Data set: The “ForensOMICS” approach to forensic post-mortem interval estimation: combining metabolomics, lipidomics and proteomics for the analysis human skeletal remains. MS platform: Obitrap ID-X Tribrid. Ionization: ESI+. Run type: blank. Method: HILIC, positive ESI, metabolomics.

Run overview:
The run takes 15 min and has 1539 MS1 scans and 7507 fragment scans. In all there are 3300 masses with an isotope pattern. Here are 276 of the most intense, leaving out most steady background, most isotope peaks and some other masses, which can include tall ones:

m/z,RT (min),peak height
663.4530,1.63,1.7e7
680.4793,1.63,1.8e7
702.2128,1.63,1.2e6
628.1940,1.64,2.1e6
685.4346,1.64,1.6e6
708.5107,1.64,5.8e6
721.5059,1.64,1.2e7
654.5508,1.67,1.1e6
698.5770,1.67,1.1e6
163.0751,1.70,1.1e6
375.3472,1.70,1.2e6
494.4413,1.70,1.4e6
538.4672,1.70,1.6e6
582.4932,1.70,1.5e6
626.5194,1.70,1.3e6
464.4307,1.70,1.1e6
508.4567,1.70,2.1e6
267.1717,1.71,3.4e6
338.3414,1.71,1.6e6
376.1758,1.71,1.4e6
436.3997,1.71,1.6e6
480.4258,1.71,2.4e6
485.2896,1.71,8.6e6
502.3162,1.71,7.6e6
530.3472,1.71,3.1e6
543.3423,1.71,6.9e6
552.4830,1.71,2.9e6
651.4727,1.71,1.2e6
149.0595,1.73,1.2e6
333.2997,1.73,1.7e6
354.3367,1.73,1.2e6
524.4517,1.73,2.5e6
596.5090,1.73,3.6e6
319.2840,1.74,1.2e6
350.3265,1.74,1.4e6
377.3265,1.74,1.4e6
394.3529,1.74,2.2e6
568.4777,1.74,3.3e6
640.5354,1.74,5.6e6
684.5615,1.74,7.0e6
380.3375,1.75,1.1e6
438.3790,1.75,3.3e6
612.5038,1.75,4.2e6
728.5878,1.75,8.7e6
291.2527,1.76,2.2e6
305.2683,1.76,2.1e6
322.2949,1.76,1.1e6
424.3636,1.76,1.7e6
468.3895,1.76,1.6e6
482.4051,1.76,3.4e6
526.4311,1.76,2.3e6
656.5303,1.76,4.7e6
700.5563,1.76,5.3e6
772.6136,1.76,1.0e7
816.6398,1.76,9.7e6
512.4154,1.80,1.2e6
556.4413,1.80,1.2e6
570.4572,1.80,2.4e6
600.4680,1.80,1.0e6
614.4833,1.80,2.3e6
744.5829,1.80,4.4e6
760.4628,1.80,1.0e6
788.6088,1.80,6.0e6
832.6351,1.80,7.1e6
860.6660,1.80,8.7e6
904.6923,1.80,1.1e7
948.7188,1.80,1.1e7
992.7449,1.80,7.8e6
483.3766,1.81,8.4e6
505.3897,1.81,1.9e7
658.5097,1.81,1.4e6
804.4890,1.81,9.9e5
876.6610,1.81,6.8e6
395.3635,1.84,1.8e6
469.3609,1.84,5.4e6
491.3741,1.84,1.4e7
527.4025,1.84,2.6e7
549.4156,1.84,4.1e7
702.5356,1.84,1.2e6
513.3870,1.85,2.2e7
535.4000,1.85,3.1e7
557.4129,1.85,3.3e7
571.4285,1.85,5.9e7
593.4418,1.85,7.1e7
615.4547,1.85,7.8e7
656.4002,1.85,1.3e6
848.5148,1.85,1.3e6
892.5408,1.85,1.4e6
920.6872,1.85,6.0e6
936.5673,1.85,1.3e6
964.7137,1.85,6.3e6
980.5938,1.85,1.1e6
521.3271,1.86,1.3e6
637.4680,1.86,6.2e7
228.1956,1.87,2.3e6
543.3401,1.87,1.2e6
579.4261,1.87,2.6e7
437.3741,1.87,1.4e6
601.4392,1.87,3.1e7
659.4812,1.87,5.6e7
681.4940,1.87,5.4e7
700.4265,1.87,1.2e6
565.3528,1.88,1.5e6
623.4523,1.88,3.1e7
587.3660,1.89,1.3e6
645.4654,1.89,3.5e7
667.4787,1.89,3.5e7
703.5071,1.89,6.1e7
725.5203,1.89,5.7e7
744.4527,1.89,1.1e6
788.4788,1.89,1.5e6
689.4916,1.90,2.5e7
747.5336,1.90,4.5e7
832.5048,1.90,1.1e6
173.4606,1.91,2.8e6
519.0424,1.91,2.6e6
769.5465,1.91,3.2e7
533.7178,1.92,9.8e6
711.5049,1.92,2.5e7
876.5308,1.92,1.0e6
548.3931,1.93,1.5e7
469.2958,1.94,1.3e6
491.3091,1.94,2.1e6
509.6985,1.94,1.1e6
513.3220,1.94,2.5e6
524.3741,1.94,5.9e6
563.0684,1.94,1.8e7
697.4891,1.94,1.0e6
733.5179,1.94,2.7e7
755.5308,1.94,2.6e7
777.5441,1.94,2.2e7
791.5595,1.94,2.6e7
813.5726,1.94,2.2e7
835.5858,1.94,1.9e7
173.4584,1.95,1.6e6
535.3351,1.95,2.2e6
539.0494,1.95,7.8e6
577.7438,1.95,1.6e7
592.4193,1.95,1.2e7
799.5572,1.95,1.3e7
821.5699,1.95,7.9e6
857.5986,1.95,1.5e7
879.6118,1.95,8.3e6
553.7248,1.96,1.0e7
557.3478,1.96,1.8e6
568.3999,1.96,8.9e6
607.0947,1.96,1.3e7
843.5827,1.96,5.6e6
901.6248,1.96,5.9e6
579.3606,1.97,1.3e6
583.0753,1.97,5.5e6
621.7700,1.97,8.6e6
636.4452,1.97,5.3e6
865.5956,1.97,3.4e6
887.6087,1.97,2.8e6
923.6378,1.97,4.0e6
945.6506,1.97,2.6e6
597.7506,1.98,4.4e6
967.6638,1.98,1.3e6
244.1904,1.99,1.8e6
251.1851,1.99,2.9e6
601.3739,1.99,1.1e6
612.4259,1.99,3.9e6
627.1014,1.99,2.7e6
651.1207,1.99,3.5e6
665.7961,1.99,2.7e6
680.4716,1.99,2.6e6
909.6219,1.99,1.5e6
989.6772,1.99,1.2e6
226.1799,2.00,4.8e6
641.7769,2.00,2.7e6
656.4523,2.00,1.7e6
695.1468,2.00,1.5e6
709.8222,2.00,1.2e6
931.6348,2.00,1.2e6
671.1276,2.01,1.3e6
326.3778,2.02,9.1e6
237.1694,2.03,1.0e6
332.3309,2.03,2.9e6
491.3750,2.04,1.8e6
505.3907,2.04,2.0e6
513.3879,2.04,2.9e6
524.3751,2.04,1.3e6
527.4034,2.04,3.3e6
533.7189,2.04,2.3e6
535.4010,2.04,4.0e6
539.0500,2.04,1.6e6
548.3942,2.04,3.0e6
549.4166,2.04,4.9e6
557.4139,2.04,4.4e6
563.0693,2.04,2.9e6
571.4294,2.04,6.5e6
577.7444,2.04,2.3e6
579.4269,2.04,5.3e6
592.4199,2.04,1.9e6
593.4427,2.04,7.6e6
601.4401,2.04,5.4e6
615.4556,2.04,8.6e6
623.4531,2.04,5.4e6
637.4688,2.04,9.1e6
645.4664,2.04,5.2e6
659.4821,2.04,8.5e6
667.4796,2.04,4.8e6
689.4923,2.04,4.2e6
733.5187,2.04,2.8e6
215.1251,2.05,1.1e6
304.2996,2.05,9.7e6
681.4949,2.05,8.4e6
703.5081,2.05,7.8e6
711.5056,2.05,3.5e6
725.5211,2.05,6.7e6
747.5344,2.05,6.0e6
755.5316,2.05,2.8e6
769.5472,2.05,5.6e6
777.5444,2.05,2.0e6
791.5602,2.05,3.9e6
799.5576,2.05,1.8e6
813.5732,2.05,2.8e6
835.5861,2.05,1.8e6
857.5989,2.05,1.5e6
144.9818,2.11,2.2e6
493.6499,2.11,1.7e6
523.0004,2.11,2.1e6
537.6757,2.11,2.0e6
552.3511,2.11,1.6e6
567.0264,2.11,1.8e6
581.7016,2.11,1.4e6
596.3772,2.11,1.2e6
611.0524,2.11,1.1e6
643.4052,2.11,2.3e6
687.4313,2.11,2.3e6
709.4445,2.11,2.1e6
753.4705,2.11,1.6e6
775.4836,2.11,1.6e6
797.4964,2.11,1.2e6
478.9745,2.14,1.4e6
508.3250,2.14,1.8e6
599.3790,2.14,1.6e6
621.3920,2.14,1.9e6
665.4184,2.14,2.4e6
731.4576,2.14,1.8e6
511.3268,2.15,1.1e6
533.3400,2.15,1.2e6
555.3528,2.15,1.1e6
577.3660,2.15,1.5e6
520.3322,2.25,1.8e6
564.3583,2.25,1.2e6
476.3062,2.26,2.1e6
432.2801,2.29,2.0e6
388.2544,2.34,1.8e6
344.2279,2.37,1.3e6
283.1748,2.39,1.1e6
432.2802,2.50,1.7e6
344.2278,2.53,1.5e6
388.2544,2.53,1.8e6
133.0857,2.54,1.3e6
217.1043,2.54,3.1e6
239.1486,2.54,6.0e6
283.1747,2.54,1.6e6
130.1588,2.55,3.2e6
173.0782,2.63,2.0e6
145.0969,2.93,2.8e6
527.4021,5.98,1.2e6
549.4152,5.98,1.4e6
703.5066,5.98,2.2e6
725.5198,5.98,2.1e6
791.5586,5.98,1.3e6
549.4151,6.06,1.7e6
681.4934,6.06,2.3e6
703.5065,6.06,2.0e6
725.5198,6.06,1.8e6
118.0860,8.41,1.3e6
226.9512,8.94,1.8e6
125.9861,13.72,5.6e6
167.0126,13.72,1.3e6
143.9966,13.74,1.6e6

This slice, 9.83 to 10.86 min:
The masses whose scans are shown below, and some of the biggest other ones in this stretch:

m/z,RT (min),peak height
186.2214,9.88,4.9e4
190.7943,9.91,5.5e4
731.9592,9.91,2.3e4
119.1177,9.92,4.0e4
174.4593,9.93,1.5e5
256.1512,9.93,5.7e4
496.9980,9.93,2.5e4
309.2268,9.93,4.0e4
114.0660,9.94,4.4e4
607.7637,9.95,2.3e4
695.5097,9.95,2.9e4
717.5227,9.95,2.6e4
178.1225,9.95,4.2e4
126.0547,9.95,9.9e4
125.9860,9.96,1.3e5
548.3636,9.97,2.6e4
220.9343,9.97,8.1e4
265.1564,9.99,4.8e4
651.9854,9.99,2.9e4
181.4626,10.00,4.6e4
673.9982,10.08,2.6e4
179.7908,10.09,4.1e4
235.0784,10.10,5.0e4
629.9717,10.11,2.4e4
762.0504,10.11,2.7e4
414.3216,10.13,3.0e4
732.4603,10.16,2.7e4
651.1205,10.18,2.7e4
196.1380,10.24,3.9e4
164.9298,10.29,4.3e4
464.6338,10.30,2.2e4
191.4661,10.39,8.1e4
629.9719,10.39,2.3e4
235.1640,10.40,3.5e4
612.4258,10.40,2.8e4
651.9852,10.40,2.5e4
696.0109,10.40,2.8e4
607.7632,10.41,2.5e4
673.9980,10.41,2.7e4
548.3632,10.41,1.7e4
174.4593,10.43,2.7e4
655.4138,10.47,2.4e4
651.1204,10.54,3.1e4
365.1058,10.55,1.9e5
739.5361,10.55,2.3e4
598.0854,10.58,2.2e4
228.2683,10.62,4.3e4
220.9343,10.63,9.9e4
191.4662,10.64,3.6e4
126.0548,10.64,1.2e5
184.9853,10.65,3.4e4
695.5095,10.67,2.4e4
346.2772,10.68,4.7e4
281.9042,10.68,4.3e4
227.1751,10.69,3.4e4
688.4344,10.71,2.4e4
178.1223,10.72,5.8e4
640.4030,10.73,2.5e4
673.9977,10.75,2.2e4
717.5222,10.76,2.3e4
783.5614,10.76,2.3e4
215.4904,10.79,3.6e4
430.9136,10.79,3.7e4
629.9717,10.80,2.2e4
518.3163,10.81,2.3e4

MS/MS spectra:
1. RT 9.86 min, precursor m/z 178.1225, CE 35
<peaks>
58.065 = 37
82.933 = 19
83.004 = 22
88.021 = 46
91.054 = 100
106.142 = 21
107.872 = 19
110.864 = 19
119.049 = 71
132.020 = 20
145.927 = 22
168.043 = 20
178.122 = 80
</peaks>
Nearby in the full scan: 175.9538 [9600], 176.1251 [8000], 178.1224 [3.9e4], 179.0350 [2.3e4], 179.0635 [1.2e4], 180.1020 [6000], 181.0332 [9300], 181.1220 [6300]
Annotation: Ion C11H16NO+, likely [M+H]+ of C11H15NO; structure open.

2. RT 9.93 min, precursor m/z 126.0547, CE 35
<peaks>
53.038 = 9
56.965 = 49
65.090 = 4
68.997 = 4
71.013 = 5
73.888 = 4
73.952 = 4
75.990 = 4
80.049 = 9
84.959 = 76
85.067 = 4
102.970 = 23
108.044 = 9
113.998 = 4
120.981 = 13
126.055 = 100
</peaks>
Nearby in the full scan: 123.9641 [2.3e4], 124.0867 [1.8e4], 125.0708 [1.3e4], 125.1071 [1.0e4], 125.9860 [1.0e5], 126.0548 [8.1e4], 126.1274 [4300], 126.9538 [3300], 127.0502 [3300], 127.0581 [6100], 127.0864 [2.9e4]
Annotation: Ion formula C6H8NO2+; adduct and structure open. A better scan would help confirm this. Much of the strong signal is not assigned to this ion. The spectrum may be mixed.

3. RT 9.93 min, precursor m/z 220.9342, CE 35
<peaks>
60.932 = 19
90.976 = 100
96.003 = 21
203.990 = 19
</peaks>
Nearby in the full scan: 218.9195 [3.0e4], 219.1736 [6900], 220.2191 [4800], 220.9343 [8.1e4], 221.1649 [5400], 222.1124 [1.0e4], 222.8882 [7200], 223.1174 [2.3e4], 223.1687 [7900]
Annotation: Likely inorganic or metal-containing ion.

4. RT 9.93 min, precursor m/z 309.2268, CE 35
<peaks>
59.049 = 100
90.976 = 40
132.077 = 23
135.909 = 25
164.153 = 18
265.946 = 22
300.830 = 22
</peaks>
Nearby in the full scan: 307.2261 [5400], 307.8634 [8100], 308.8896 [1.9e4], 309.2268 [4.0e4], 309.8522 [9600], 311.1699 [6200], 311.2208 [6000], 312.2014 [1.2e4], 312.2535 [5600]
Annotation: Ion formula probably C15H33O6+. A better scan would help confirm this. Much of the strong signal is not assigned to this ion.

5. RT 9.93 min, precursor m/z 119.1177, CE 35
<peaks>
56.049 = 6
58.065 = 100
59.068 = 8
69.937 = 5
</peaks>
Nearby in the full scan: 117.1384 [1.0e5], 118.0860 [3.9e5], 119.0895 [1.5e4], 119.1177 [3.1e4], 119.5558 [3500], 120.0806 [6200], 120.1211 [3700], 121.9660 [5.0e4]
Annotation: Ion formula C5H15N2O+; adduct and structure open.
Peak formulas, by exact mass:
  58.065: C3H8N+
  56.049: C3H6N+

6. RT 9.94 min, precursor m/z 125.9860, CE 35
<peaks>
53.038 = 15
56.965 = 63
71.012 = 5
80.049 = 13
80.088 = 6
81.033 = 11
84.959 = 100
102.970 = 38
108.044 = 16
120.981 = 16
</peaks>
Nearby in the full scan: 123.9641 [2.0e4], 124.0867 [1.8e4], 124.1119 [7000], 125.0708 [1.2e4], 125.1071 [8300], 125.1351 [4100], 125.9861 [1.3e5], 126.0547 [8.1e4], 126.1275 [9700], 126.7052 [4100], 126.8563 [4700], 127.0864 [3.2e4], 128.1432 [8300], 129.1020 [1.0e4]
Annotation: Probably not a sample metabolite as such: calcium adduct ion, CaC3H4NO2+.

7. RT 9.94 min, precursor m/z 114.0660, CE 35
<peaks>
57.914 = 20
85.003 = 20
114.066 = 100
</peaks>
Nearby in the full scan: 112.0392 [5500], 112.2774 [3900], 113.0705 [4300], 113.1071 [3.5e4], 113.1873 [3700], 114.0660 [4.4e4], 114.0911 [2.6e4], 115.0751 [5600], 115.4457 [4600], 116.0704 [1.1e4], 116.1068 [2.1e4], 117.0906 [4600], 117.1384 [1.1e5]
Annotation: Ion formula probably C4H8N3O+. A better scan would help confirm this.

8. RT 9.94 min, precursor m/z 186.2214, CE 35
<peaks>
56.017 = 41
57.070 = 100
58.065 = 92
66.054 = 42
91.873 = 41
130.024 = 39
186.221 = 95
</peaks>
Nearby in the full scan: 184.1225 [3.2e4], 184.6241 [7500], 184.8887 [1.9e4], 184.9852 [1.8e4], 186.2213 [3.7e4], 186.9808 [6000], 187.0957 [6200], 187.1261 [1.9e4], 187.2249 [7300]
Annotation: Ion formula C12H28N+; adduct and structure open. Likely class: Organonitrogen compounds.
Peak formulas, by exact mass:
  186.221: C12H28N+ precursor
  58.065: C3H8N+
  57.070: C4H9+

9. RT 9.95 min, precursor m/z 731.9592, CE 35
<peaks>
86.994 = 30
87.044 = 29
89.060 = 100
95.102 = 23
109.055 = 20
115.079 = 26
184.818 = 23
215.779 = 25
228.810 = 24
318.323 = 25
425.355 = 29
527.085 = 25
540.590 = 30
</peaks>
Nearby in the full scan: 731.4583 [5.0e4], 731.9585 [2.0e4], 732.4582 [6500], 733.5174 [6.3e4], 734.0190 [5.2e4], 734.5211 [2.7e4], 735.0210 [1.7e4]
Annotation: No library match. Formula: undetermined. The spectrum may be mixed.

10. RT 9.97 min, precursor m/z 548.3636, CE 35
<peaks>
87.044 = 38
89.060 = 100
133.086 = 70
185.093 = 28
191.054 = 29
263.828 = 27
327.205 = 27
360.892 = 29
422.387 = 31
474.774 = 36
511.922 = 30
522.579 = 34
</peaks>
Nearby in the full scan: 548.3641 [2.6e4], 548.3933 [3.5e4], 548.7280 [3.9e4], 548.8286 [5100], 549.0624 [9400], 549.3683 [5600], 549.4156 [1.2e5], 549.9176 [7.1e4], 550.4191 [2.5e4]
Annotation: Ion formula probably C24H54NO12+. This spectrum alone may not be enough to confirm it. The spectrum may be mixed.

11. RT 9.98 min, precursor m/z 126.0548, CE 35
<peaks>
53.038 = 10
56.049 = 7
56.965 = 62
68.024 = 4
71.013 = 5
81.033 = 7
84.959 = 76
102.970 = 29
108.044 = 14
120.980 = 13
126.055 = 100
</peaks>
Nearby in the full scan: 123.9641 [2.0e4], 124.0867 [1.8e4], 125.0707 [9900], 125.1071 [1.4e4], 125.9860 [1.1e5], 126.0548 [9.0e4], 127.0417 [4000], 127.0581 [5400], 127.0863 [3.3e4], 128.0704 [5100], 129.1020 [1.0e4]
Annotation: Ion formula C6H8NO2+; adduct and structure open. A better scan would help confirm this. Much of the strong signal is not assigned to this ion. The spectrum may be mixed.

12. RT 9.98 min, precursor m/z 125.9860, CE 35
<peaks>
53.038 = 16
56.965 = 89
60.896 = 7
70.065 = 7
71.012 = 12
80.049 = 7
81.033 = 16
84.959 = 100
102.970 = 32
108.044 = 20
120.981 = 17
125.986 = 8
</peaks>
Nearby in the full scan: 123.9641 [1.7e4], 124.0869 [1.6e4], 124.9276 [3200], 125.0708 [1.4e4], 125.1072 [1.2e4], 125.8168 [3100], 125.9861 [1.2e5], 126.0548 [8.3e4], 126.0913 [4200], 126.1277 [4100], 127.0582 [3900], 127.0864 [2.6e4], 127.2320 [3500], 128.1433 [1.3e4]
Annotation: Probably not a sample metabolite as such: calcium adduct ion, CaC3H4NO2+.

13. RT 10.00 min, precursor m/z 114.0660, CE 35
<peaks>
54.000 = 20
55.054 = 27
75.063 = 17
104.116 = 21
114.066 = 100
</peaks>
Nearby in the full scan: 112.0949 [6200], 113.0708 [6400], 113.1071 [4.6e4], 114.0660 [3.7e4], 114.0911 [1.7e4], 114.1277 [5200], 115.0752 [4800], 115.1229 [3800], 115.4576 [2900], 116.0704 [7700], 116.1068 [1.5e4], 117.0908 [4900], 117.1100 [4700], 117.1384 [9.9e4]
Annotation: Ion formula probably C4H8N3O+.

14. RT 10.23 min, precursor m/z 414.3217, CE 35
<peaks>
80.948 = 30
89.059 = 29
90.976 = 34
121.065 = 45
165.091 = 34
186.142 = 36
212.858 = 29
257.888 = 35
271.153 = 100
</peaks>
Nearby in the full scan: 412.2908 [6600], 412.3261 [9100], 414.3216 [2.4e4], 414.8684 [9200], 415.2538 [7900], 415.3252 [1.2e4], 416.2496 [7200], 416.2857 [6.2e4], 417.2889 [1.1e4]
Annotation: Ion formula probably C23H44NO5+.
Peak formulas, by exact mass:
  271.153: C14H23O5+
  165.091: C10H13O2+
  121.065: C8H9O+

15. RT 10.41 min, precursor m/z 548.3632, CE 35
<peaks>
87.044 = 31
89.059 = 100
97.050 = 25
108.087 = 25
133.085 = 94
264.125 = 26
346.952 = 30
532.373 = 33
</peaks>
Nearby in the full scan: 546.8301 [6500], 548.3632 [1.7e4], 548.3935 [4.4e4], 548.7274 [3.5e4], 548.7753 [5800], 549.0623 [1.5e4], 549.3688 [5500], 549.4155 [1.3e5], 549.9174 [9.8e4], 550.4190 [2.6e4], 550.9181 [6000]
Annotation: Ion formula C24H54NO12+; adduct and structure open. Likely class: Organooxygen compounds.
Peak formulas, by exact mass:
  133.085: C6H13O3+
  89.059: C4H9O2+
  87.044: C4H7O2+

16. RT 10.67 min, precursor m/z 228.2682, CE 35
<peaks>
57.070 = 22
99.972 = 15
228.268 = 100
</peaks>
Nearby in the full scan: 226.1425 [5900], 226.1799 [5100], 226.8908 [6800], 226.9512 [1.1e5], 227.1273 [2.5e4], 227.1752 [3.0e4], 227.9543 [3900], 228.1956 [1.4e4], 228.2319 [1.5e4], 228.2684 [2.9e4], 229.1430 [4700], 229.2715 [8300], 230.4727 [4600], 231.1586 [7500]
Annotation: Ion formula probably C15H34N+. A better scan would help confirm this. The spectrum may be mixed.
Peak formulas, by exact mass:
  228.268: C15H34N+ precursor
  57.070: C4H9+

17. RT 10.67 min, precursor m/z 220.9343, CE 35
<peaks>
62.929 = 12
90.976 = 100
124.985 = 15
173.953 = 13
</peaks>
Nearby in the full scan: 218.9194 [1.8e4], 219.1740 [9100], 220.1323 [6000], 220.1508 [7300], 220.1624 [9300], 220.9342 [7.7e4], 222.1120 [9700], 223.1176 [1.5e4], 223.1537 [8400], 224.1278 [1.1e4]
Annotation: Likely inorganic or metal-containing ion.

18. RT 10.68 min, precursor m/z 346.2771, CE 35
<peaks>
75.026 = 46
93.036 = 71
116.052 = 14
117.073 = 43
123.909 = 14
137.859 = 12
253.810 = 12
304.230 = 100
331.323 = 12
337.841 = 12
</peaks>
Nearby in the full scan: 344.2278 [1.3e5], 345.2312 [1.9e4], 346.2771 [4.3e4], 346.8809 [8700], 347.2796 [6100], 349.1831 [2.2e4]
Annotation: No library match. Ranked ion formulas (unconfirmed): C19H40NO2S+, score 0.18. Precursor loses C3H6 to 304.230.

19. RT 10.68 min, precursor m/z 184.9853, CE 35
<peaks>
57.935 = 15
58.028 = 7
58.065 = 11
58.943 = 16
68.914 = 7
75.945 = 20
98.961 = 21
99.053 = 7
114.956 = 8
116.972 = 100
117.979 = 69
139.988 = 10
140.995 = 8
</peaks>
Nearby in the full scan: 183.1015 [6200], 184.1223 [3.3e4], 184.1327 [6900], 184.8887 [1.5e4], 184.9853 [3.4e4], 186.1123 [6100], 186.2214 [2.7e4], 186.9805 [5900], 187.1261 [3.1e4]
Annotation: Likely inorganic or metal-containing ion.

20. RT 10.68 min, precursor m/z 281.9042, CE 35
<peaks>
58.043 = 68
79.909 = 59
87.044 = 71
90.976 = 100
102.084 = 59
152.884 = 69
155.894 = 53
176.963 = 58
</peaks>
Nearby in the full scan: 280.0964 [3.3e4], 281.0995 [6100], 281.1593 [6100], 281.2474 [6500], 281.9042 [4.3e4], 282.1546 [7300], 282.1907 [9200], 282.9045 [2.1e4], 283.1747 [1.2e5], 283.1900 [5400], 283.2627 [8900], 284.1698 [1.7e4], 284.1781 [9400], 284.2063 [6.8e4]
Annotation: Likely inorganic or metal-containing ion.

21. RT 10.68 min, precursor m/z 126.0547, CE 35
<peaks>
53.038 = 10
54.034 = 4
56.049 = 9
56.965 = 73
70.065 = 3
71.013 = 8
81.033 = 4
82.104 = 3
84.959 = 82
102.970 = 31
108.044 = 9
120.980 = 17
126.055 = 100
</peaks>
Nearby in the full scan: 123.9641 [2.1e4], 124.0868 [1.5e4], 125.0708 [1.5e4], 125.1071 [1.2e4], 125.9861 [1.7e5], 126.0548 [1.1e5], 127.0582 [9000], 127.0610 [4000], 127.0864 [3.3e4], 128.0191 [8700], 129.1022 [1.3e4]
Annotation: Ion formula C6H8NO2+; adduct and structure open. A better scan would help confirm this. Much of the strong signal is not assigned to this ion. The spectrum may be mixed.

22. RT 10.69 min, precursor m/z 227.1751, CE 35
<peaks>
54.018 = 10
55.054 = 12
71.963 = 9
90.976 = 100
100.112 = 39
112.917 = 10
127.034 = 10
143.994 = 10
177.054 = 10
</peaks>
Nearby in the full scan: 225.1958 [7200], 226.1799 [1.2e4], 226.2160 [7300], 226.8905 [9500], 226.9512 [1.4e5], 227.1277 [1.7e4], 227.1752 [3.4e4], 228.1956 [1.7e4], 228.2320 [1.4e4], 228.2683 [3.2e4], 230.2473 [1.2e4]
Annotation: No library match. Formula: undetermined. The spectrum may be mixed.

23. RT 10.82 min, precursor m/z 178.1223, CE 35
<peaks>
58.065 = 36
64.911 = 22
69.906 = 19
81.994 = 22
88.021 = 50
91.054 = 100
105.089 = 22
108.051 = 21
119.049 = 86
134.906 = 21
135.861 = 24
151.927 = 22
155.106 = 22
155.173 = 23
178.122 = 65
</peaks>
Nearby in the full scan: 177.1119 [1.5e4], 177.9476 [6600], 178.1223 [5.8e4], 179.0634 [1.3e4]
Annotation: Ion formula probably C11H16NO+.

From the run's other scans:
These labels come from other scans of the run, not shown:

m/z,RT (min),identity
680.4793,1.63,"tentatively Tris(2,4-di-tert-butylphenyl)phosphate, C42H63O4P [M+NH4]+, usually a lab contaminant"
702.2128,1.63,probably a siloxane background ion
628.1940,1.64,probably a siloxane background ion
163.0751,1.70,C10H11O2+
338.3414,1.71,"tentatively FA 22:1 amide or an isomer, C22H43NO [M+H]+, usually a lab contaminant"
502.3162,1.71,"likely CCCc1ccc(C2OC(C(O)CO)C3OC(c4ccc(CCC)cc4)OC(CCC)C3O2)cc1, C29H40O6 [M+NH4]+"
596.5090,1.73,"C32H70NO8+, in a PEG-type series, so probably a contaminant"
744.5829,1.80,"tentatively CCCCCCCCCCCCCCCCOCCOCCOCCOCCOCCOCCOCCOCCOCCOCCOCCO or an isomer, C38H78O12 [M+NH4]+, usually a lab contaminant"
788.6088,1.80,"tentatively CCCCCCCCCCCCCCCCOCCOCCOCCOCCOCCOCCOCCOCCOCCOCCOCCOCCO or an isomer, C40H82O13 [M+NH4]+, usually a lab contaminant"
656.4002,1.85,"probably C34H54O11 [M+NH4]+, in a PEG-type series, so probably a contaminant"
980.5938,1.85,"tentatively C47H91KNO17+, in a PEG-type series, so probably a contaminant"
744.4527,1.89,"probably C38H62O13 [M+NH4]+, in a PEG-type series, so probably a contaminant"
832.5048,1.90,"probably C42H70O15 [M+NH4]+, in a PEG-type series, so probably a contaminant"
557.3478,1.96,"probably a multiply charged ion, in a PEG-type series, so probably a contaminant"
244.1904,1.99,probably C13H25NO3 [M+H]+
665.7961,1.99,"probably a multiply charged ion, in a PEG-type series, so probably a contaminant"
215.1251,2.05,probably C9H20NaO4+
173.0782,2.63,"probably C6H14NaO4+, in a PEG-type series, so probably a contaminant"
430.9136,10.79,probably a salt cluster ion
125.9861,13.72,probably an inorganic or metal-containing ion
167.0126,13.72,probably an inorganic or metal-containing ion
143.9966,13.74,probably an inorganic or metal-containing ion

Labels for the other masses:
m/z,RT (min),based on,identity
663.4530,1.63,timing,"probably [M+H]+ of the molecule that gives 680.4793 (tentatively Tris(2,4-di-tert-butylphenyl)phosphate), usually a lab contaminant"
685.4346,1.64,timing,"probably [M+Na]+ of the molecule that gives 680.4793 (tentatively Tris(2,4-di-tert-butylphenyl)phosphate), usually a lab contaminant"
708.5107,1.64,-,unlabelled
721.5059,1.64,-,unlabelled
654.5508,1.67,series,"likely a PEG-type polymer or detergent, one of a series 44.026 Da apart in neutral mass"
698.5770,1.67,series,"likely a PEG-type polymer or detergent, one of a series 44.026 Da apart in neutral mass"
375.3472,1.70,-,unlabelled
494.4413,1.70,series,"likely a PEG-type polymer or detergent, one of a series 44.026 Da apart in neutral mass"
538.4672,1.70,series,"likely a PEG-type polymer or detergent, one of a series 44.026 Da apart in neutral mass"
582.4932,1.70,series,"likely a PEG-type polymer or detergent, one of a series 44.026 Da apart in neutral mass"
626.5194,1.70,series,"likely a PEG-type polymer or detergent, one of a series 44.026 Da apart in neutral mass"
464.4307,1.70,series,"likely a PEG-type polymer or detergent, one of a series 44.026 Da apart in neutral mass"
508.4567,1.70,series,"likely a PEG-type polymer or detergent, one of a series 44.026 Da apart in neutral mass"
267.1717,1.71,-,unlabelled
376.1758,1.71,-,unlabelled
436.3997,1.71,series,"likely a PEG-type polymer or detergent, one of a series 44.026 Da apart in neutral mass"
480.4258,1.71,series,"likely a PEG-type polymer or detergent, one of a series 44.026 Da apart in neutral mass"
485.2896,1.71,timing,probably [M+H]+ of the molecule that gives 502.3162 (C29H40O6)
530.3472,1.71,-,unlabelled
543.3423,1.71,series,"likely a PEG-type polymer or detergent, one of a series 44.026 Da apart in neutral mass"
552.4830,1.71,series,"likely a PEG-type polymer or detergent, one of a series 44.026 Da apart in neutral mass"
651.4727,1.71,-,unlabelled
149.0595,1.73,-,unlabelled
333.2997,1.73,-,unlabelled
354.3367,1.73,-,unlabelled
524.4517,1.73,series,"likely a PEG-type polymer or detergent, one of a series 44.026 Da apart in neutral mass"
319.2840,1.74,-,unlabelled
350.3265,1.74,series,"likely a PEG-type polymer or detergent, one of a series 44.026 Da apart in neutral mass"
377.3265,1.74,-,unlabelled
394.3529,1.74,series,"likely a PEG-type polymer or detergent, one of a series 44.026 Da apart in neutral mass"
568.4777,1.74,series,"likely a PEG-type polymer or detergent, one of a series 44.026 Da apart in neutral mass"
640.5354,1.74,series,"likely a PEG-type polymer or detergent, one of a series 44.026 Da apart in neutral mass"
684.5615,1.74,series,"likely a PEG-type polymer or detergent, one of a series 44.026 Da apart in neutral mass"
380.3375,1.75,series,"likely a PEG-type polymer or detergent, one of a series 44.026 Da apart in neutral mass"
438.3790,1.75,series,"likely a PEG-type polymer or detergent, one of a series 44.026 Da apart in neutral mass"
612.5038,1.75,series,"likely a PEG-type polymer or detergent, one of a series 44.026 Da apart in neutral mass"
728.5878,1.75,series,"likely a PEG-type polymer or detergent, one of a series 44.026 Da apart in neutral mass"
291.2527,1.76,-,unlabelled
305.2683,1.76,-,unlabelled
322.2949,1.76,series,"likely a PEG-type polymer or detergent, one of a series 44.026 Da apart in neutral mass"
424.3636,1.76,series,"likely a PEG-type polymer or detergent, one of a series 44.026 Da apart in neutral mass"
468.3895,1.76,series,"likely a PEG-type polymer or detergent, one of a series 44.026 Da apart in neutral mass"
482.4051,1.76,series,"likely a PEG-type polymer or detergent, one of a series 44.026 Da apart in neutral mass"
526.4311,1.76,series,"likely a PEG-type polymer or detergent, one of a series 44.026 Da apart in neutral mass"
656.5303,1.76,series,"likely a PEG-type polymer or detergent, one of a series 44.026 Da apart in neutral mass"
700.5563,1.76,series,"likely a PEG-type polymer or detergent, one of a series 44.026 Da apart in neutral mass"
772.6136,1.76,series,"likely a PEG-type polymer or detergent, one of a series 44.026 Da apart in neutral mass"
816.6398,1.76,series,"likely a PEG-type polymer or detergent, one of a series 44.026 Da apart in neutral mass"
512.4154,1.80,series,"likely a PEG-type polymer or detergent, one of a series 44.026 Da apart in neutral mass"
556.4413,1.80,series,"likely a PEG-type polymer or detergent, one of a series 44.026 Da apart in neutral mass"
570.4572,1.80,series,"likely a PEG-type polymer or detergent, one of a series 44.026 Da apart in neutral mass"
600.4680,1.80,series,"likely a PEG-type polymer or detergent, one of a series 44.026 Da apart in neutral mass"
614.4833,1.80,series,"likely a PEG-type polymer or detergent, one of a series 44.026 Da apart in neutral mass"
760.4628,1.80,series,"likely a PEG-type polymer or detergent, one of a series 44.026 Da apart in neutral mass"
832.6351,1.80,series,"likely a PEG-type polymer or detergent, one of a series 44.026 Da apart in neutral mass"
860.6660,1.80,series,"likely a PEG-type polymer or detergent, one of a series 44.026 Da apart in neutral mass"
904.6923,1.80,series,"likely a PEG-type polymer or detergent, one of a series 44.026 Da apart in neutral mass"
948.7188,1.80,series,"likely a PEG-type polymer or detergent, one of a series 44.026 Da apart in neutral mass"
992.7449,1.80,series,"likely a PEG-type polymer or detergent, one of a series 44.026 Da apart in neutral mass"
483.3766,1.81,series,"likely a PEG-type polymer or detergent, one of a series 44.026 Da apart in neutral mass"
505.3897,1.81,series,"likely a PEG-type polymer or detergent, one of a series 44.026 Da apart in neutral mass"
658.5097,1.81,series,"likely a PEG-type polymer or detergent, one of a series 44.026 Da apart in neutral mass"
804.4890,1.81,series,"likely a PEG-type polymer or detergent, one of a series 44.026 Da apart in neutral mass"
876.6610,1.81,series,"likely a PEG-type polymer or detergent, one of a series 44.026 Da apart in neutral mass"
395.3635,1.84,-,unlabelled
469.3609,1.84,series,"likely a PEG-type polymer or detergent, one of a series 44.026 Da apart in neutral mass"
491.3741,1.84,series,"likely a PEG-type polymer or detergent, one of a series 44.026 Da apart in neutral mass"
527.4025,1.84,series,"likely a PEG-type polymer or detergent, one of a series 44.026 Da apart in neutral mass"
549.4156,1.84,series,"likely a PEG-type polymer or detergent, one of a series 44.026 Da apart in neutral mass"
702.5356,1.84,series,"likely a PEG-type polymer or detergent, one of a series 44.026 Da apart in neutral mass"
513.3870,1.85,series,"likely a PEG-type polymer or detergent, one of a series 44.026 Da apart in neutral mass"
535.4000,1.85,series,"likely a PEG-type polymer or detergent, one of a series 44.026 Da apart in neutral mass"
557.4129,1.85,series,"likely a PEG-type polymer or detergent, one of a series 44.026 Da apart in neutral mass"
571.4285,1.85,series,"likely a PEG-type polymer or detergent, one of a series 44.026 Da apart in neutral mass"
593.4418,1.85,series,"likely a PEG-type polymer or detergent, one of a series 44.026 Da apart in neutral mass"
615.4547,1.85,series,"likely a PEG-type polymer or detergent, one of a series 44.026 Da apart in neutral mass"
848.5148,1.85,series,"likely a PEG-type polymer or detergent, one of a series 44.026 Da apart in neutral mass"
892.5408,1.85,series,"likely a PEG-type polymer or detergent, one of a series 44.026 Da apart in neutral mass"
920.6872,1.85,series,"likely a PEG-type polymer or detergent, one of a series 44.026 Da apart in neutral mass"
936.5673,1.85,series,"likely a PEG-type polymer or detergent, one of a series 44.026 Da apart in neutral mass"
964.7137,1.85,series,"likely a PEG-type polymer or detergent, one of a series 44.026 Da apart in neutral mass"
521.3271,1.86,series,"likely a PEG-type polymer or detergent, one of a series 44.026 Da apart in neutral mass"
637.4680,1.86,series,"likely a PEG-type polymer or detergent, one of a series 44.026 Da apart in neutral mass"
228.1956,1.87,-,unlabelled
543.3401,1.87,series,"likely a PEG-type polymer or detergent, one of a series 44.026 Da apart in neutral mass"
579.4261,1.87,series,"likely a PEG-type polymer or detergent, one of a series 44.026 Da apart in neutral mass"
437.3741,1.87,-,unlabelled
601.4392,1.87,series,"likely a PEG-type polymer or detergent, one of a series 44.026 Da apart in neutral mass"
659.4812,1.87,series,"likely a PEG-type polymer or detergent, one of a series 44.026 Da apart in neutral mass"
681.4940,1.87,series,"likely a PEG-type polymer or detergent, one of a series 44.026 Da apart in neutral mass"
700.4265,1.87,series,"likely a PEG-type polymer or detergent, one of a series 44.026 Da apart in neutral mass"
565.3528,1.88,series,"likely a PEG-type polymer or detergent, one of a series 44.026 Da apart in neutral mass"
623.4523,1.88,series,"likely a PEG-type polymer or detergent, one of a series 44.026 Da apart in neutral mass"
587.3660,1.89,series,"likely a PEG-type polymer or detergent, one of a series 44.026 Da apart in neutral mass"
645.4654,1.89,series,"likely a PEG-type polymer or detergent, one of a series 44.026 Da apart in neutral mass"
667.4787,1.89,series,"likely a PEG-type polymer or detergent, one of a series 44.026 Da apart in neutral mass"
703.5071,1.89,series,"likely a PEG-type polymer or detergent, one of a series 44.026 Da apart in neutral mass"
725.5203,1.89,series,"likely a PEG-type polymer or detergent, one of a series 44.026 Da apart in neutral mass"
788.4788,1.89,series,"likely a PEG-type polymer or detergent, one of a series 44.026 Da apart in neutral mass"
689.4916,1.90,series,"likely a PEG-type polymer or detergent, one of a series 44.026 Da apart in neutral mass"
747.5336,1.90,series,"likely a PEG-type polymer or detergent, one of a series 44.026 Da apart in neutral mass"
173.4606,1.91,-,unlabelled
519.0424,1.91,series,"likely a PEG-type polymer or detergent, one of a series 44.026 Da apart in neutral mass"
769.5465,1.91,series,"likely a PEG-type polymer or detergent, one of a series 44.026 Da apart in neutral mass"
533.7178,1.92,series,"likely a PEG-type polymer or detergent, one of a series 44.026 Da apart in neutral mass"
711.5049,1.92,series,"likely a PEG-type polymer or detergent, one of a series 44.026 Da apart in neutral mass"
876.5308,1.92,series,"likely a PEG-type polymer or detergent, one of a series 44.026 Da apart in neutral mass"
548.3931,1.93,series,"likely a PEG-type polymer or detergent, one of a series 44.026 Da apart in neutral mass"
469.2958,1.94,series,"likely a PEG-type polymer or detergent, one of a series 44.026 Da apart in neutral mass"
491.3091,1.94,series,"likely a PEG-type polymer or detergent, one of a series 44.026 Da apart in neutral mass"
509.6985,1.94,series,"likely a PEG-type polymer or detergent, one of a series 44.026 Da apart in neutral mass"
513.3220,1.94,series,"likely a PEG-type polymer or detergent, one of a series 44.026 Da apart in neutral mass"
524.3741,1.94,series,"likely a PEG-type polymer or detergent, one of a series 44.026 Da apart in neutral mass"
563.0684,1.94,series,"likely a PEG-type polymer or detergent, one of a series 44.026 Da apart in neutral mass"
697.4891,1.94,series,"likely a PEG-type polymer or detergent, one of a series 44.026 Da apart in neutral mass"
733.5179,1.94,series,"likely a PEG-type polymer or detergent, one of a series 44.026 Da apart in neutral mass"
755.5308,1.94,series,"likely a PEG-type polymer or detergent, one of a series 44.026 Da apart in neutral mass"
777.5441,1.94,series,"likely a PEG-type polymer or detergent, one of a series 44.026 Da apart in neutral mass"
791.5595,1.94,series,"likely a PEG-type polymer or detergent, one of a series 44.026 Da apart in neutral mass"
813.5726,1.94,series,"likely a PEG-type polymer or detergent, one of a series 44.026 Da apart in neutral mass"
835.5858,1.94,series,"likely a PEG-type polymer or detergent, one of a series 44.026 Da apart in neutral mass"
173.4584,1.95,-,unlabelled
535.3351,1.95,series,"likely a PEG-type polymer or detergent, one of a series 44.026 Da apart in neutral mass"
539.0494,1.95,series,"likely a PEG-type polymer or detergent, one of a series 44.026 Da apart in neutral mass"
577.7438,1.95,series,"likely a PEG-type polymer or detergent, one of a series 44.026 Da apart in neutral mass"
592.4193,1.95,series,"likely a PEG-type polymer or detergent, one of a series 44.026 Da apart in neutral mass"
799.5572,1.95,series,"likely a PEG-type polymer or detergent, one of a series 44.026 Da apart in neutral mass"
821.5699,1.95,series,"likely a PEG-type polymer or detergent, one of a series 44.026 Da apart in neutral mass"
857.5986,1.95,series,"likely a PEG-type polymer or detergent, one of a series 44.026 Da apart in neutral mass"
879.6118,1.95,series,"likely a PEG-type polymer or detergent, one of a series 44.026 Da apart in neutral mass"
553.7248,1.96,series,"likely a PEG-type polymer or detergent, one of a series 44.026 Da apart in neutral mass"
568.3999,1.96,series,"likely a PEG-type polymer or detergent, one of a series 44.026 Da apart in neutral mass"
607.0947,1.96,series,"likely a PEG-type polymer or detergent, one of a series 44.026 Da apart in neutral mass"
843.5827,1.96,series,"likely a PEG-type polymer or detergent, one of a series 44.026 Da apart in neutral mass"
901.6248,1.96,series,"likely a PEG-type polymer or detergent, one of a series 44.026 Da apart in neutral mass"
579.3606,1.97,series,"likely a PEG-type polymer or detergent, one of a series 44.026 Da apart in neutral mass"
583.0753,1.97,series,"likely a PEG-type polymer or detergent, one of a series 44.026 Da apart in neutral mass"
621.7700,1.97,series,"likely a PEG-type polymer or detergent, one of a series 44.026 Da apart in neutral mass"
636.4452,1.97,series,"likely a PEG-type polymer or detergent, one of a series 44.026 Da apart in neutral mass"
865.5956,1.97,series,"likely a PEG-type polymer or detergent, one of a series 44.026 Da apart in neutral mass"
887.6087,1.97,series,"likely a PEG-type polymer or detergent, one of a series 44.026 Da apart in neutral mass"
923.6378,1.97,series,"likely a PEG-type polymer or detergent, one of a series 44.026 Da apart in neutral mass"
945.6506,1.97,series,"likely a PEG-type polymer or detergent, one of a series 44.026 Da apart in neutral mass"
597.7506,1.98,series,"likely a PEG-type polymer or detergent, one of a series 44.026 Da apart in neutral mass"
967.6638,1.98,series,"likely a PEG-type polymer or detergent, one of a series 44.026 Da apart in neutral mass"
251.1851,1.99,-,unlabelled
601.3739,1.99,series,"likely a PEG-type polymer or detergent, one of a series 44.026 Da apart in neutral mass"
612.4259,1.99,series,"likely a PEG-type polymer or detergent, one of a series 44.026 Da apart in neutral mass"
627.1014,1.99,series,"likely a PEG-type polymer or detergent, one of a series 44.026 Da apart in neutral mass"
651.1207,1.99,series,"likely a PEG-type polymer or detergent, one of a series 44.026 Da apart in neutral mass"
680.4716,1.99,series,"likely a PEG-type polymer or detergent, one of a series 44.026 Da apart in neutral mass"
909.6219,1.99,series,"likely a PEG-type polymer or detergent, one of a series 44.026 Da apart in neutral mass"
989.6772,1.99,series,"likely a PEG-type polymer or detergent, one of a series 44.026 Da apart in neutral mass"
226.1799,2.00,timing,probably [M+H-H2O]+ of the molecule that gives 244.1904 (C13H25NO3)
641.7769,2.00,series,"likely a PEG-type polymer or detergent, one of a series 44.026 Da apart in neutral mass"
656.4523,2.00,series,"likely a PEG-type polymer or detergent, one of a series 44.026 Da apart in neutral mass"
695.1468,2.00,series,"likely a PEG-type polymer or detergent, one of a series 44.026 Da apart in neutral mass"
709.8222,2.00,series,"likely a PEG-type polymer or detergent, one of a series 44.026 Da apart in neutral mass"
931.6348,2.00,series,"likely a PEG-type polymer or detergent, one of a series 44.026 Da apart in neutral mass"
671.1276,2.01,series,"likely a PEG-type polymer or detergent, one of a series 44.026 Da apart in neutral mass"
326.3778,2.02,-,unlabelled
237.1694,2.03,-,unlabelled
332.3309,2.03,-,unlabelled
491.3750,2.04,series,"likely a PEG-type polymer or detergent, one of a series 44.026 Da apart in neutral mass"
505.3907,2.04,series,"likely a PEG-type polymer or detergent, one of a series 44.026 Da apart in neutral mass"
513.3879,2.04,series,"likely a PEG-type polymer or detergent, one of a series 44.026 Da apart in neutral mass"
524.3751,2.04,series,"likely a PEG-type polymer or detergent, one of a series 44.026 Da apart in neutral mass"
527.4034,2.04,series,"likely a PEG-type polymer or detergent, one of a series 44.026 Da apart in neutral mass"
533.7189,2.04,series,"likely a PEG-type polymer or detergent, one of a series 44.026 Da apart in neutral mass"
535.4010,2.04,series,"likely a PEG-type polymer or detergent, one of a series 44.026 Da apart in neutral mass"
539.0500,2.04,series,"likely a PEG-type polymer or detergent, one of a series 44.026 Da apart in neutral mass"
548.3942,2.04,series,"likely a PEG-type polymer or detergent, one of a series 44.026 Da apart in neutral mass"
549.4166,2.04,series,"likely a PEG-type polymer or detergent, one of a series 44.026 Da apart in neutral mass"
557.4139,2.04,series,"likely a PEG-type polymer or detergent, one of a series 44.026 Da apart in neutral mass"
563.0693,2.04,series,"likely a PEG-type polymer or detergent, one of a series 44.026 Da apart in neutral mass"
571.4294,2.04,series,"likely a PEG-type polymer or detergent, one of a series 44.026 Da apart in neutral mass"
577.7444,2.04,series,"likely a PEG-type polymer or detergent, one of a series 44.026 Da apart in neutral mass"
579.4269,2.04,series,"likely a PEG-type polymer or detergent, one of a series 44.026 Da apart in neutral mass"
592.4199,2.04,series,"likely a PEG-type polymer or detergent, one of a series 44.026 Da apart in neutral mass"
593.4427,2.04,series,"likely a PEG-type polymer or detergent, one of a series 44.026 Da apart in neutral mass"
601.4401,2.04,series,"likely a PEG-type polymer or detergent, one of a series 44.026 Da apart in neutral mass"
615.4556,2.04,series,"likely a PEG-type polymer or detergent, one of a series 44.026 Da apart in neutral mass"
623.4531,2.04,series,"likely a PEG-type polymer or detergent, one of a series 44.026 Da apart in neutral mass"
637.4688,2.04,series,"likely a PEG-type polymer or detergent, one of a series 44.026 Da apart in neutral mass"
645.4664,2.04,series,"likely a PEG-type polymer or detergent, one of a series 44.026 Da apart in neutral mass"
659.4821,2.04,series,"likely a PEG-type polymer or detergent, one of a series 44.026 Da apart in neutral mass"
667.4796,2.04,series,"likely a PEG-type polymer or detergent, one of a series 44.026 Da apart in neutral mass"
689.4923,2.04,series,"likely a PEG-type polymer or detergent, one of a series 44.026 Da apart in neutral mass"
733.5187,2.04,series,"likely a PEG-type polymer or detergent, one of a series 44.026 Da apart in neutral mass"
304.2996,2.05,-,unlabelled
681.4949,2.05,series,"likely a PEG-type polymer or detergent, one of a series 44.026 Da apart in neutral mass"
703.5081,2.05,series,"likely a PEG-type polymer or detergent, one of a series 44.026 Da apart in neutral mass"
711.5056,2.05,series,"likely a PEG-type polymer or detergent, one of a series 44.026 Da apart in neutral mass"
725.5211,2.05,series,"likely a PEG-type polymer or detergent, one of a series 44.026 Da apart in neutral mass"
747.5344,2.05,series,"likely a PEG-type polymer or detergent, one of a series 44.026 Da apart in neutral mass"
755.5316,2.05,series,"likely a PEG-type polymer or detergent, one of a series 44.026 Da apart in neutral mass"
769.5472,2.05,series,"likely a PEG-type polymer or detergent, one of a series 44.026 Da apart in neutral mass"
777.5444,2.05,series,"likely a PEG-type polymer or detergent, one of a series 44.026 Da apart in neutral mass"
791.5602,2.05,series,"likely a PEG-type polymer or detergent, one of a series 44.026 Da apart in neutral mass"
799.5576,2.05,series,"likely a PEG-type polymer or detergent, one of a series 44.026 Da apart in neutral mass"
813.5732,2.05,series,"likely a PEG-type polymer or detergent, one of a series 44.026 Da apart in neutral mass"
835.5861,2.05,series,"likely a PEG-type polymer or detergent, one of a series 44.026 Da apart in neutral mass"
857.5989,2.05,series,"likely a PEG-type polymer or detergent, one of a series 44.026 Da apart in neutral mass"
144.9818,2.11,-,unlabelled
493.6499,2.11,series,"likely a PEG-type polymer or detergent, one of a series 44.026 Da apart in neutral mass"
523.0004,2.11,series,"likely a PEG-type polymer or detergent, one of a series 44.026 Da apart in neutral mass"
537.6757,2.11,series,"likely a PEG-type polymer or detergent, one of a series 44.026 Da apart in neutral mass"
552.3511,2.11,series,"likely a PEG-type polymer or detergent, one of a series 44.026 Da apart in neutral mass"
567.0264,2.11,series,"likely a PEG-type polymer or detergent, one of a series 44.026 Da apart in neutral mass"
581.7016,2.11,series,"likely a PEG-type polymer or detergent, one of a series 44.026 Da apart in neutral mass"
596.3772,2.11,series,"likely a PEG-type polymer or detergent, one of a series 44.026 Da apart in neutral mass"
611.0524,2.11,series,"likely a PEG-type polymer or detergent, one of a series 44.026 Da apart in neutral mass"
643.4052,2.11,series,"likely a PEG-type polymer or detergent, one of a series 44.026 Da apart in neutral mass"
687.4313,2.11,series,"likely a PEG-type polymer or detergent, one of a series 44.026 Da apart in neutral mass"
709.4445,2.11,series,"likely a PEG-type polymer or detergent, one of a series 44.026 Da apart in neutral mass"
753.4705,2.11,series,"likely a PEG-type polymer or detergent, one of a series 44.026 Da apart in neutral mass"
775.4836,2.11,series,"likely a PEG-type polymer or detergent, one of a series 44.026 Da apart in neutral mass"
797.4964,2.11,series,"likely a PEG-type polymer or detergent, one of a series 44.026 Da apart in neutral mass"
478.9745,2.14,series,"likely a PEG-type polymer or detergent, one of a series 44.026 Da apart in neutral mass"
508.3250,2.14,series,"likely a PEG-type polymer or detergent, one of a series 44.026 Da apart in neutral mass"
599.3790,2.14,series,"likely a PEG-type polymer or detergent, one of a series 44.026 Da apart in neutral mass"
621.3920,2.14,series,"likely a PEG-type polymer or detergent, one of a series 44.026 Da apart in neutral mass"
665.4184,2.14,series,"likely a PEG-type polymer or detergent, one of a series 44.026 Da apart in neutral mass"
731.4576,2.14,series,"likely a PEG-type polymer or detergent, one of a series 44.026 Da apart in neutral mass"
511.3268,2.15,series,"likely a PEG-type polymer or detergent, one of a series 44.026 Da apart in neutral mass"
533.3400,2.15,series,"likely a PEG-type polymer or detergent, one of a series 44.026 Da apart in neutral mass"
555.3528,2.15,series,"likely a PEG-type polymer or detergent, one of a series 44.026 Da apart in neutral mass"
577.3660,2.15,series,"likely a PEG-type polymer or detergent, one of a series 44.026 Da apart in neutral mass"
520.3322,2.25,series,"likely a PEG-type polymer or detergent, one of a series 44.026 Da apart in neutral mass"
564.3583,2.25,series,"likely a PEG-type polymer or detergent, one of a series 44.026 Da apart in neutral mass"
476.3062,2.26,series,"likely a PEG-type polymer or detergent, one of a series 44.026 Da apart in neutral mass"
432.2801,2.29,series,"likely a PEG-type polymer or detergent, one of a series 44.026 Da apart in neutral mass"
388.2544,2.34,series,"likely a PEG-type polymer or detergent, one of a series 44.026 Da apart in neutral mass"
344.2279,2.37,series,"likely a PEG-type polymer or detergent, one of a series 44.026 Da apart in neutral mass"
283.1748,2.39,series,"likely a PEG-type polymer or detergent, one of a series 44.026 Da apart in neutral mass"
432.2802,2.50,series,"likely a PEG-type polymer or detergent, one of a series 44.026 Da apart in neutral mass"
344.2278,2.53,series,"likely a PEG-type polymer or detergent, one of a series 44.026 Da apart in neutral mass"
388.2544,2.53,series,"likely a PEG-type polymer or detergent, one of a series 44.026 Da apart in neutral mass"
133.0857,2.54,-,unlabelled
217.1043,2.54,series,"likely a PEG-type polymer or detergent, one of a series 44.026 Da apart in neutral mass"
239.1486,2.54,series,"likely a PEG-type polymer or detergent, one of a series 44.026 Da apart in neutral mass"
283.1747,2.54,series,"likely a PEG-type polymer or detergent, one of a series 44.026 Da apart in neutral mass"
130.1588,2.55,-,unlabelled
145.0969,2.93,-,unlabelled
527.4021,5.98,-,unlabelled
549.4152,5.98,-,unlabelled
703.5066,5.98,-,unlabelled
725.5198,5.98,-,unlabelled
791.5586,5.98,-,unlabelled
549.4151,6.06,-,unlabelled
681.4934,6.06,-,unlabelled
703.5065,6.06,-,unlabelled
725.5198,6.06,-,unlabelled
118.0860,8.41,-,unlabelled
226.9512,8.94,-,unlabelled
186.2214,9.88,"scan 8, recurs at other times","C12H28N+ (perhaps background, or a peak's tail)"
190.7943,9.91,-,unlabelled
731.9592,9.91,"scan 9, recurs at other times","unlabelled (perhaps background, or a peak's tail)"
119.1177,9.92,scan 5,C5H15N2O+
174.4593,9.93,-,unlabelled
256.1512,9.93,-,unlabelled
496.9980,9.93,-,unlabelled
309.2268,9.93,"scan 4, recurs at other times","tentatively C15H33O6+ (the spectrum may be mixed) (perhaps background, or a peak's tail)"
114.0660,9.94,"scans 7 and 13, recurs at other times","tentatively C4H8N3O+ (perhaps background, or a peak's tail)"
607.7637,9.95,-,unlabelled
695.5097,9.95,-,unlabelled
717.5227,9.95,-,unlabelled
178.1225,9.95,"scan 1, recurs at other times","probably C11H15NO [M+H]+ (perhaps background, or a peak's tail)"
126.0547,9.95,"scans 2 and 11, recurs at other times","probably C6H8NO2+ (the spectrum may be mixed) (perhaps background, or a peak's tail)"
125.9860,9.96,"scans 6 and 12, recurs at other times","probably a calcium adduct ion (perhaps background, or a peak's tail)"
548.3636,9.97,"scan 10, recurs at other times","tentatively C24H54NO12+ (the spectrum may be mixed) (perhaps background, or a peak's tail)"
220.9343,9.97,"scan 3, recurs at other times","probably an inorganic or metal-containing ion (perhaps background, or a peak's tail)"
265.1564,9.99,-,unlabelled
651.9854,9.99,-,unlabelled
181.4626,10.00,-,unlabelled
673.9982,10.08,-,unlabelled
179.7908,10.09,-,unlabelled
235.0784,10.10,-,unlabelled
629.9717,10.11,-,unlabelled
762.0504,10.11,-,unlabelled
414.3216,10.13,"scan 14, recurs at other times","tentatively C23H44NO5+ (perhaps background, or a peak's tail)"
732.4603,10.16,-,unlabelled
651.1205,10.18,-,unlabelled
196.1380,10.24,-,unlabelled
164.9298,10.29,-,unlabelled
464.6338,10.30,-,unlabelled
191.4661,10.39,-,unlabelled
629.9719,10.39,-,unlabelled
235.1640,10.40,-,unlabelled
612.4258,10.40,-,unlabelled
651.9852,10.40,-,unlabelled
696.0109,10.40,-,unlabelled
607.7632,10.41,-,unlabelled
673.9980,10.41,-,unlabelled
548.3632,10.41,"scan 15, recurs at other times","C24H54NO12+ (perhaps background, or a peak's tail)"
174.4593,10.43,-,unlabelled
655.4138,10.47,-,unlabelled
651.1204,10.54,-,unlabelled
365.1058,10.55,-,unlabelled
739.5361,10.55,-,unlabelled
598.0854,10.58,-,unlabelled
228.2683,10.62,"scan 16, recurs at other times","tentatively C15H34N+ (the spectrum may be mixed) (perhaps background, or a peak's tail)"
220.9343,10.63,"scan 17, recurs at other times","probably an inorganic or metal-containing ion (perhaps background, or a peak's tail)"
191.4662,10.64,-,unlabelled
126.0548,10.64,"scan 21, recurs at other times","probably C6H8NO2+ (the spectrum may be mixed) (perhaps background, or a peak's tail)"
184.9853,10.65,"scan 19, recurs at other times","probably an inorganic or metal-containing ion (perhaps background, or a peak's tail)"
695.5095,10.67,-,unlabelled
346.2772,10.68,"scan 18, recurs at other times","unlabelled (perhaps background, or a peak's tail)"
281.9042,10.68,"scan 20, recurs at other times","probably an inorganic or metal-containing ion (perhaps background, or a peak's tail)"
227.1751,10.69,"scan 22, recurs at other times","unlabelled (perhaps background, or a peak's tail)"
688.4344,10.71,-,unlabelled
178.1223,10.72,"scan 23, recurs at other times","tentatively C11H16NO+ (perhaps background, or a peak's tail)"
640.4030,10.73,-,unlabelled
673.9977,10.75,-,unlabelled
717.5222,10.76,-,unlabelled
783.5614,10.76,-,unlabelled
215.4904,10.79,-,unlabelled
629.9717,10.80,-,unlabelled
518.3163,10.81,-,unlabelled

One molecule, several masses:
- At 1.63 min, 3 masses probably come from one molecule, tentatively Tris(2,4-di-tert-butylphenyl)phosphate (C42H63O4P), usually a lab contaminant: 680.4793 [M+NH4]+, 663.4530 [M+H]+ and 685.4346 [M+Na]+.
- At 1.71 min, 2 masses probably come from one molecule, likely CCCc1ccc(C2OC(C(O)CO)C3OC(c4ccc(CCC)cc4)OC(CCC)C3O2)cc1 (C29H40O6): 502.3162 [M+NH4]+ and 485.2896 [M+H]+.
- At 1.99 min, 2 masses probably come from one molecule, C13H25NO3: 244.1904 [M+H]+ and 226.1799 [M+H-H2O]+.